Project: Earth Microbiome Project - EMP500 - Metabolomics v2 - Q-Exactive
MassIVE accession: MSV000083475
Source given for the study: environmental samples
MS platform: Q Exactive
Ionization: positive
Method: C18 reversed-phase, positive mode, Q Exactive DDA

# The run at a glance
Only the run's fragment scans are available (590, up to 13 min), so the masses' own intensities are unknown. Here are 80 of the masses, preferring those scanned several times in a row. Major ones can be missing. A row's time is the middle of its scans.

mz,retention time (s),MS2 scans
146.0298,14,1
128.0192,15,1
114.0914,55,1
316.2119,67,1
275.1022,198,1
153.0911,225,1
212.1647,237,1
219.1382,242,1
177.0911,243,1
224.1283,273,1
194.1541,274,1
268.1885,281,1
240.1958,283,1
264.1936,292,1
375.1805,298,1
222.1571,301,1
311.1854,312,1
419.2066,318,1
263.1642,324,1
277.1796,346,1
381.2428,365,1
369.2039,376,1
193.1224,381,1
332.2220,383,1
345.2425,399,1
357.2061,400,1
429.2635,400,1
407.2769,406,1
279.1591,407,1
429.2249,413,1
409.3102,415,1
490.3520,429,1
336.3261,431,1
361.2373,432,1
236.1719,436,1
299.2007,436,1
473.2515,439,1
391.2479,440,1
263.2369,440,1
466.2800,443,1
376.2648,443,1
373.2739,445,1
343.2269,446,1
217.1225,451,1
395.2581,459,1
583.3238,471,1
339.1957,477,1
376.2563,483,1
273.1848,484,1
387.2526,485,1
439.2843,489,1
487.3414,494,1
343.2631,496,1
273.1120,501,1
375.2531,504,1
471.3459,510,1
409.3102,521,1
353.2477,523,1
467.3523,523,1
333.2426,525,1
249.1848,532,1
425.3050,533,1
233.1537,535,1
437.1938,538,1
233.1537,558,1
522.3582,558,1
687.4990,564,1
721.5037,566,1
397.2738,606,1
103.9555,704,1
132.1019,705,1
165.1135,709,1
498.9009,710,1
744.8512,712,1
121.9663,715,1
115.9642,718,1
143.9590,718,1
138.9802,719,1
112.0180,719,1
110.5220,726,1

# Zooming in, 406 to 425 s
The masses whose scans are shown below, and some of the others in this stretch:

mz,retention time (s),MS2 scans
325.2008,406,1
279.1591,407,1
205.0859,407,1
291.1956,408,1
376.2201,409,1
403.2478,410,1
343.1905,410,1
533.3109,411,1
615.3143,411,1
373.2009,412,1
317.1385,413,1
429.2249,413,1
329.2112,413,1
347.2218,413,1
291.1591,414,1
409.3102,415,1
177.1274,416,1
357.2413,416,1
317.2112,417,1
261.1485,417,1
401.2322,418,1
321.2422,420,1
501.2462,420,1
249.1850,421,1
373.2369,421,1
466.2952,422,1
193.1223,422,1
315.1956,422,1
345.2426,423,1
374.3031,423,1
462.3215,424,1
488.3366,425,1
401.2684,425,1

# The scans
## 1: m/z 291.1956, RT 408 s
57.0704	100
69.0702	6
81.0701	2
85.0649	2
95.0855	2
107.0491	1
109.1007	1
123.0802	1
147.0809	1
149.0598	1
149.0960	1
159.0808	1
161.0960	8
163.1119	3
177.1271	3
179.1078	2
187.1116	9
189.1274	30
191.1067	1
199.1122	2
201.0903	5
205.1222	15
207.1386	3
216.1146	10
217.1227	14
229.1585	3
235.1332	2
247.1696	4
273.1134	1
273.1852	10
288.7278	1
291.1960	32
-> The ion is C18H27O3+. Confidence 1.00.
Peaks: m/z 291.1960 C18H27O3+ precursor | m/z 273.1852 C18H25O2+ (H2O lost) | m/z 217.1227 C14H17O2+ (C4H10O lost) | m/z 216.1146 C14H16O2+• | m/z 205.1222 C13H17O2+ (C5H10O lost) | m/z 189.1274 C13H17O+ | m/z 187.1116 C13H15O+ | m/z 161.0960 C11H13O+ | m/z 69.0702 C5H9+ | m/z 57.0704 C4H9+

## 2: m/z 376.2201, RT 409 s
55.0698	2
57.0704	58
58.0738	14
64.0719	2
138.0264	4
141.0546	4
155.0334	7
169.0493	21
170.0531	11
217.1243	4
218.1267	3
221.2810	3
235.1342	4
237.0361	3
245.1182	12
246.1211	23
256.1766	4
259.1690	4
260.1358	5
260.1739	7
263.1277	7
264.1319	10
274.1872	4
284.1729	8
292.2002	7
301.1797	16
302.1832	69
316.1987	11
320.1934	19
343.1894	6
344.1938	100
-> Mass differences fit CH4O to 344.1938, C2H4O2 to 316.1987. By mass alone: 57.0704 C4H9+.

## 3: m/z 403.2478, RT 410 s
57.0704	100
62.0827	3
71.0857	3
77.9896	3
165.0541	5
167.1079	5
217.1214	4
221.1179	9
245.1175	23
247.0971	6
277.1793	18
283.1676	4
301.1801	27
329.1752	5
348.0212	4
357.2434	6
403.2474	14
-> The ion is C24H35O5+. Confidence 0.99.
Peaks: m/z 403.2474 C24H35O5+ precursor | m/z 357.2434 C23H33O3+ (CH2O2 lost) | m/z 329.1752 C20H25O4+ (C4H10O lost) | m/z 301.1801 C19H25O3+ | m/z 277.1793 C17H25O3+ | m/z 247.0971 C14H15O4+ | m/z 245.1175 C15H17O3+ | m/z 221.1179 C13H17O3+ | m/z 165.0541 C9H9O3+ | m/z 57.0704 C4H9+

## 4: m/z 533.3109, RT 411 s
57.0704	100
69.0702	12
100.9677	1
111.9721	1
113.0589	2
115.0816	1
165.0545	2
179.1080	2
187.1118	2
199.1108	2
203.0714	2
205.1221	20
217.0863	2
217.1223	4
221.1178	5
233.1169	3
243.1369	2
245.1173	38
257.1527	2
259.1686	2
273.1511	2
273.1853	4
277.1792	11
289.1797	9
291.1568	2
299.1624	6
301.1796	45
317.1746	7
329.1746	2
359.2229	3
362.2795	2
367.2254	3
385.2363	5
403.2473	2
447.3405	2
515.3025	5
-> The ion is C30H45O8+. Confidence 0.98. Likely class: Prenol lipids.
Peaks: m/z 385.2363 C24H33O4+ | m/z 317.1746 C19H25O4+ | m/z 301.1796 C19H25O3+ | m/z 289.1797 C18H25O3+ | m/z 277.1792 C17H25O3+ | m/z 245.1173 C15H17O3+ | m/z 221.1178 C13H17O3+ | m/z 205.1221 C13H17O2+ | m/z 69.0702 C5H9+ | m/z 57.0704 C4H9+

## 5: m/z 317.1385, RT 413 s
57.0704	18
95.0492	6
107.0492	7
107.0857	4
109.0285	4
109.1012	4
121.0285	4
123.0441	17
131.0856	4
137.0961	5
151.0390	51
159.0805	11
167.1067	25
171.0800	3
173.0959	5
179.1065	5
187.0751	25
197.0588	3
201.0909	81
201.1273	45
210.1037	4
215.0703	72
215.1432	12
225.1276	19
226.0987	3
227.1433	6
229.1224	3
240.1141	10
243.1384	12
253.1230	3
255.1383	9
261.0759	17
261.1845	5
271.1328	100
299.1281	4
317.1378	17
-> The ion is C18H21O5+. Confidence 0.99.
Peaks: m/z 317.1378 C18H21O5+ precursor | m/z 299.1281 C18H19O4+ (H2O lost) | m/z 271.1328 C17H19O3+ (CH2O2 lost) | m/z 261.0759 C14H13O5+ (C4H8 lost) | m/z 255.1383 C17H19O2+ (CH2O3 lost) | m/z 243.1384 C16H19O2+ (C2H2O3 lost) | m/z 240.1141 C16H16O2+• | m/z 227.1433 C16H19O+ (C2H2O4 lost) | m/z 225.1276 C16H17O+ (C2H4O4 lost) | m/z 215.1432 C15H19O+ | m/z 215.0703 C13H11O3+ | m/z 201.1273 C14H17O+ | m/z 201.0909 C13H13O2+ | m/z 187.0751 C12H11O2+ | m/z 179.1065 C11H15O2+ | m/z 173.0959 C12H13O+ | m/z 167.1067 C10H15O2+ | m/z 159.0805 C11H11O+ | m/z 151.0390 C8H7O3+ | m/z 137.0961 C9H13O+ | m/z 123.0441 C7H7O2+ | m/z 121.0285 C7H5O2+ | m/z 109.1012 C8H13+ | m/z 107.0492 C7H7O+ | m/z 95.0492 C6H7O+ | m/z 57.0704 C4H9+

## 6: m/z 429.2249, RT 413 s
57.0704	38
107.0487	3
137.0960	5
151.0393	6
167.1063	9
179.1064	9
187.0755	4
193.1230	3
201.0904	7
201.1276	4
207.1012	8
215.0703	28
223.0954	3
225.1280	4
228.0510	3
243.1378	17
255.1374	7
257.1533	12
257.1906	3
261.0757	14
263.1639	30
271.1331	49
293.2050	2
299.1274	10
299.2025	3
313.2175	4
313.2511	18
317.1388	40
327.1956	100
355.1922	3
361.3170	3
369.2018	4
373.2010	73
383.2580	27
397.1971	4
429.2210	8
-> By mass alone: 57.0704 C4H9+. Candidate ion formulas, none certain: C23H34NaO6+ 0.20.

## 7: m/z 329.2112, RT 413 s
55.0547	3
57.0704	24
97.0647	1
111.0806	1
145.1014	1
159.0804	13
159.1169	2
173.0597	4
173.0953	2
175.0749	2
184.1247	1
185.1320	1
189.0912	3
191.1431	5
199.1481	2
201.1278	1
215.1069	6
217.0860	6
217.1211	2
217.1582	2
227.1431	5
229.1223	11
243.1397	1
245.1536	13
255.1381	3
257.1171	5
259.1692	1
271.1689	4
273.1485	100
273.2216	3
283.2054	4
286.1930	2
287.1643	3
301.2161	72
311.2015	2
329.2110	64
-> The ion is C21H29O3+. Confidence 1.00.
Peaks: m/z 329.2110 C21H29O3+ precursor | m/z 301.2161 C20H29O2+ (CO lost) | m/z 273.1485 C17H21O3+ (C4H8 lost) | m/z 271.1689 C18H23O2+ (C3H6O lost) | m/z 257.1171 C16H17O3+ (C5H12 lost) | m/z 245.1536 C16H21O2+ (C5H8O lost) | m/z 229.1223 C15H17O2+ | m/z 227.1431 C16H19O+ | m/z 217.0860 C13H13O3+ | m/z 215.1069 C14H15O2+ | m/z 191.1431 C13H19O+ | m/z 159.0804 C11H11O+ | m/z 57.0704 C4H9+

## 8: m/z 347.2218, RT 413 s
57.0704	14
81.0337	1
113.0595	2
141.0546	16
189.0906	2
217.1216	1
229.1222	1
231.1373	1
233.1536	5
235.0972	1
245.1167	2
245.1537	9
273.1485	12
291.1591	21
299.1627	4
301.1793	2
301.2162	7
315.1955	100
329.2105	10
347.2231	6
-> C21H31O4+; most likely C21H30O4 as [M+H]+. No structure assigned. Confidence 0.92. Likely class: Benzene and substituted derivatives.
Peaks: m/z 347.2231 C21H31O4+ precursor | m/z 329.2105 C21H29O3+ (H2O lost) | m/z 315.1955 C20H27O3+ (CH4O lost) | m/z 301.2162 C20H29O2+ (CH2O2 lost) | m/z 291.1591 C17H23O4+ (C4H8 lost) | m/z 273.1485 C17H21O3+ (C4H10O lost) | m/z 245.1537 C16H21O2+ | m/z 233.1536 C15H21O2+ | m/z 141.0546 C7H9O3+ | m/z 57.0704 C4H9+

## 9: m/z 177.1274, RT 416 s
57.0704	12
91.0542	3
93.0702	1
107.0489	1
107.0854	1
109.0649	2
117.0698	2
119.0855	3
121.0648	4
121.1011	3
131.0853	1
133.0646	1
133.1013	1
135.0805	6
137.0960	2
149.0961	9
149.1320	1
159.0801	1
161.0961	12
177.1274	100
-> The ion is C12H17O+. Confidence 1.00.
Peaks: m/z 177.1274 C12H17O+ precursor | m/z 161.0961 C11H13O+ (CH4 lost) | m/z 149.1320 C11H17+ (CO lost) | m/z 149.0961 C10H13O+ (C2H4 lost) | m/z 137.0960 C9H13O+ (C3H4 lost) | m/z 135.0805 C9H11O+ (C3H6 lost) | m/z 133.1013 C10H13+ (C2H4O lost) | m/z 133.0646 C9H9O+ (C3H8 lost) | m/z 131.0853 C10H11+ (C2H6O lost) | m/z 121.1011 C9H13+ (C3H4O lost) | m/z 121.0648 C8H9O+ (C4H8 lost) | m/z 119.0855 C9H11+ (C3H6O lost) | m/z 117.0698 C9H9+ (C3H8O lost) | m/z 109.0649 C7H9O+ (C5H8 lost) | m/z 107.0854 C8H11+ (C4H6O lost) | m/z 107.0489 C7H7O+ (C5H10 lost) | m/z 93.0702 C7H9+ (C5H8O lost) | m/z 91.0542 C7H7+ (C5H10O lost) | m/z 57.0704 C4H9+

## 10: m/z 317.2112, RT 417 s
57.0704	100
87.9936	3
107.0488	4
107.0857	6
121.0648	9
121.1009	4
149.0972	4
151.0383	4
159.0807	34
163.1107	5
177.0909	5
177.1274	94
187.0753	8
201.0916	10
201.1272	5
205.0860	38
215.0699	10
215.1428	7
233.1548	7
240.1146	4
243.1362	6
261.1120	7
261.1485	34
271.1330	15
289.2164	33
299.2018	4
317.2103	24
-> The ion is C20H29O3+. Confidence 1.00.
Peaks: m/z 317.2103 C20H29O3+ precursor | m/z 289.2164 C19H29O2+ (CO lost) | m/z 261.1485 C16H21O3+ (C4H8 lost) | m/z 215.1428 C15H19O+ | m/z 205.0860 C12H13O3+ | m/z 201.1272 C14H17O+ | m/z 201.0916 C13H13O2+ | m/z 187.0753 C12H11O2+ | m/z 177.1274 C12H17O+ | m/z 177.0909 C11H13O2+ | m/z 159.0807 C11H11O+ | m/z 151.0383 C8H7O3+ | m/z 121.1009 C9H13+ | m/z 121.0648 C8H9O+ | m/z 107.0857 C8H11+ | m/z 107.0488 C7H7O+ | m/z 57.0704 C4H9+

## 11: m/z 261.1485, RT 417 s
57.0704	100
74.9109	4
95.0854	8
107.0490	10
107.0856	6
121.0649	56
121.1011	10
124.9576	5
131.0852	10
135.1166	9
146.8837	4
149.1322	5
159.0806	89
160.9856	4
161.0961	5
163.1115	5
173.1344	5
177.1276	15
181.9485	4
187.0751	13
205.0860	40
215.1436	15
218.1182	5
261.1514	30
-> The ion is C16H21O3+. Confidence 0.99.
Peaks: m/z 261.1514 C16H21O3+ precursor | m/z 215.1436 C15H19O+ (CH2O2 lost) | m/z 205.0860 C12H13O3+ (C4H8 lost) | m/z 187.0751 C12H11O2+ (C4H10O lost) | m/z 177.1276 C12H17O+ (C4H4O2 lost) | m/z 163.1115 C11H15O+ (C5H6O2 lost) | m/z 161.0961 C11H13O+ | m/z 159.0806 C11H11O+ | m/z 149.1322 C11H17+ | m/z 135.1166 C10H15+ | m/z 131.0852 C10H11+ | m/z 121.1011 C9H13+ | m/z 121.0649 C8H9O+ | m/z 107.0856 C8H11+ | m/z 107.0490 C7H7O+ | m/z 95.0854 C7H11+ | m/z 57.0704 C4H9+

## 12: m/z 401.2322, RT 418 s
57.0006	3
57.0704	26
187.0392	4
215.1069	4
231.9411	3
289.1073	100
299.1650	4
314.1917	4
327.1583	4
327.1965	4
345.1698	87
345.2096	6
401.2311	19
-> Tentative composition C24H33O5+. Confidence 0.69.
Peaks: m/z 401.2311 C24H33O5+ precursor | m/z 345.1698 C20H25O5+ (C4H8 lost) | m/z 327.1965 C21H27O3+ (C3H6O2 lost) | m/z 299.1650 C19H23O3+ | m/z 289.1073 C16H17O5+ | m/z 215.1069 C14H15O2+ | m/z 187.0392 C11H7O3+ | m/z 57.0704 C4H9+

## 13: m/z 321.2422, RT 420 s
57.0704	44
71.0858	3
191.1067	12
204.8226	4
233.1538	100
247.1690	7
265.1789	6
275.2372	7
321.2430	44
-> The ion is C20H33O3+. Confidence 1.00.
Peaks: m/z 321.2430 C20H33O3+ precursor | m/z 275.2372 C19H31O+ (CH2O2 lost) | m/z 265.1789 C16H25O3+ (C4H8 lost) | m/z 247.1690 C16H23O2+ (C4H10O lost) | m/z 233.1538 C15H21O2+ (C5H12O lost) | m/z 191.1067 C12H15O2+ | m/z 57.0704 C4H9+

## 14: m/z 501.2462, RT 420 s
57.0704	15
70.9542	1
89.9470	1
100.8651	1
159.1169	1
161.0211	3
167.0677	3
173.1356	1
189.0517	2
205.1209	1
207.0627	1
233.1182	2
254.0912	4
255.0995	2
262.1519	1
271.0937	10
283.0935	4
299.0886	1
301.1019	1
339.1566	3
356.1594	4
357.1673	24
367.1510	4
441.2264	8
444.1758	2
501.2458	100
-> C26H38NaO8+; most likely C26H38O8 as [M+Na]+. No structure assigned. Confidence 0.96.
Peaks: m/z 501.2458 C26H38NaO8+ precursor | m/z 367.1510 C20H24NaO5+ | m/z 357.1673 C19H26NaO5+ | m/z 356.1594 C19H25NaO5+• | m/z 339.1566 C19H24NaO4+ | m/z 299.0886 C15H16NaO5+ | m/z 283.0935 C15H16NaO4+ | m/z 271.0937 C14H16NaO4+ | m/z 255.0995 C14H16NaO3+ | m/z 254.0912 C14H15NaO3+• | m/z 233.1182 C14H17O3+ | m/z 207.0627 C9H12NaO4+ | m/z 189.0517 C9H10NaO3+ | m/z 167.0677 C7H12NaO3+ | m/z 161.0211 C7H6NaO3+ | m/z 159.1169 C12H15+ | m/z 57.0704 C4H9+

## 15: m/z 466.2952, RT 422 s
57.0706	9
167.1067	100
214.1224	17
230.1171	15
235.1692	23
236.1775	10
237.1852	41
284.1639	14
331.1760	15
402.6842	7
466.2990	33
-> Candidate ion formulas, none certain: C29H40NO4+ 0.87. The first would be C29H39NO4 as [M+H]+. Under C29H40NO4+: assigned product ions: 284.1639 C18H22NO2+, 237.1852 C15H25O2+, 235.1692 C15H23O2+, 230.1171 C14H16NO2+, 214.1224 C14H16NO+, 167.1067 C10H15O2+, 57.0706 C4H9+.

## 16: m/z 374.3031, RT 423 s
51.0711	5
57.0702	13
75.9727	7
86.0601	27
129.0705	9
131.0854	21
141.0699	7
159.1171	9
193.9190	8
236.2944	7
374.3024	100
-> The ion is C22H41NNaO2+. Another ion of the same compound would help confirm this. Confidence 0.96.
Peaks: m/z 374.3024 C22H41NNaO2+ precursor | m/z 159.1171 C12H15+ | m/z 131.0854 C10H11+ | m/z 129.0705 C10H9+ | m/z 86.0601 C4H8NO+ | m/z 57.0702 C4H9+

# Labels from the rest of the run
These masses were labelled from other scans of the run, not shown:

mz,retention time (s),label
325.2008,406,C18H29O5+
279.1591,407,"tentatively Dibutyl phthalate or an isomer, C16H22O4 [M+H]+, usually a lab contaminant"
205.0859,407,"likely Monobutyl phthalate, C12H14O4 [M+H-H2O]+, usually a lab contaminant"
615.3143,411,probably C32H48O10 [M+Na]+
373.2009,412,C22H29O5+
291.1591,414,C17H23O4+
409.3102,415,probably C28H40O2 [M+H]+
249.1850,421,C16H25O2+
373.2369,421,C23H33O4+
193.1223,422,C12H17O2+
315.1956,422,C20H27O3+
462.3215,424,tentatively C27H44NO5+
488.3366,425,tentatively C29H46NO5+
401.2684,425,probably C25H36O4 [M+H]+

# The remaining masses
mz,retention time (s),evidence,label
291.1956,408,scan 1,C18H27O3+
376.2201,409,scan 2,unlabelled
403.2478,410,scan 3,C24H35O5+
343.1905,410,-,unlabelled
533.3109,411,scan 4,C30H45O8+
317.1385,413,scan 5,C18H21O5+
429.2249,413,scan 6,unlabelled
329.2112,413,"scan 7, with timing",probably [M+H-H2O]+ of the molecule that gives 347.2218 (C21H30O4)
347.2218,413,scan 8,probably C21H30O4 [M+H]+
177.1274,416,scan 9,C12H17O+
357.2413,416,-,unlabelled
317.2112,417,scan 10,C20H29O3+
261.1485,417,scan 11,C16H21O3+
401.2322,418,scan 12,tentatively C24H33O5+
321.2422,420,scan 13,C20H33O3+
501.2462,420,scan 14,probably C26H38O8 [M+Na]+
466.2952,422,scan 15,unlabelled
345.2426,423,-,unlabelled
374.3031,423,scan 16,probably C22H41NNaO2+

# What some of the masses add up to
- At 413 s, 2 masses probably come from one molecule, C21H30O4: 347.2218 [M+H]+ and 329.2112 [M+H-H2O]+.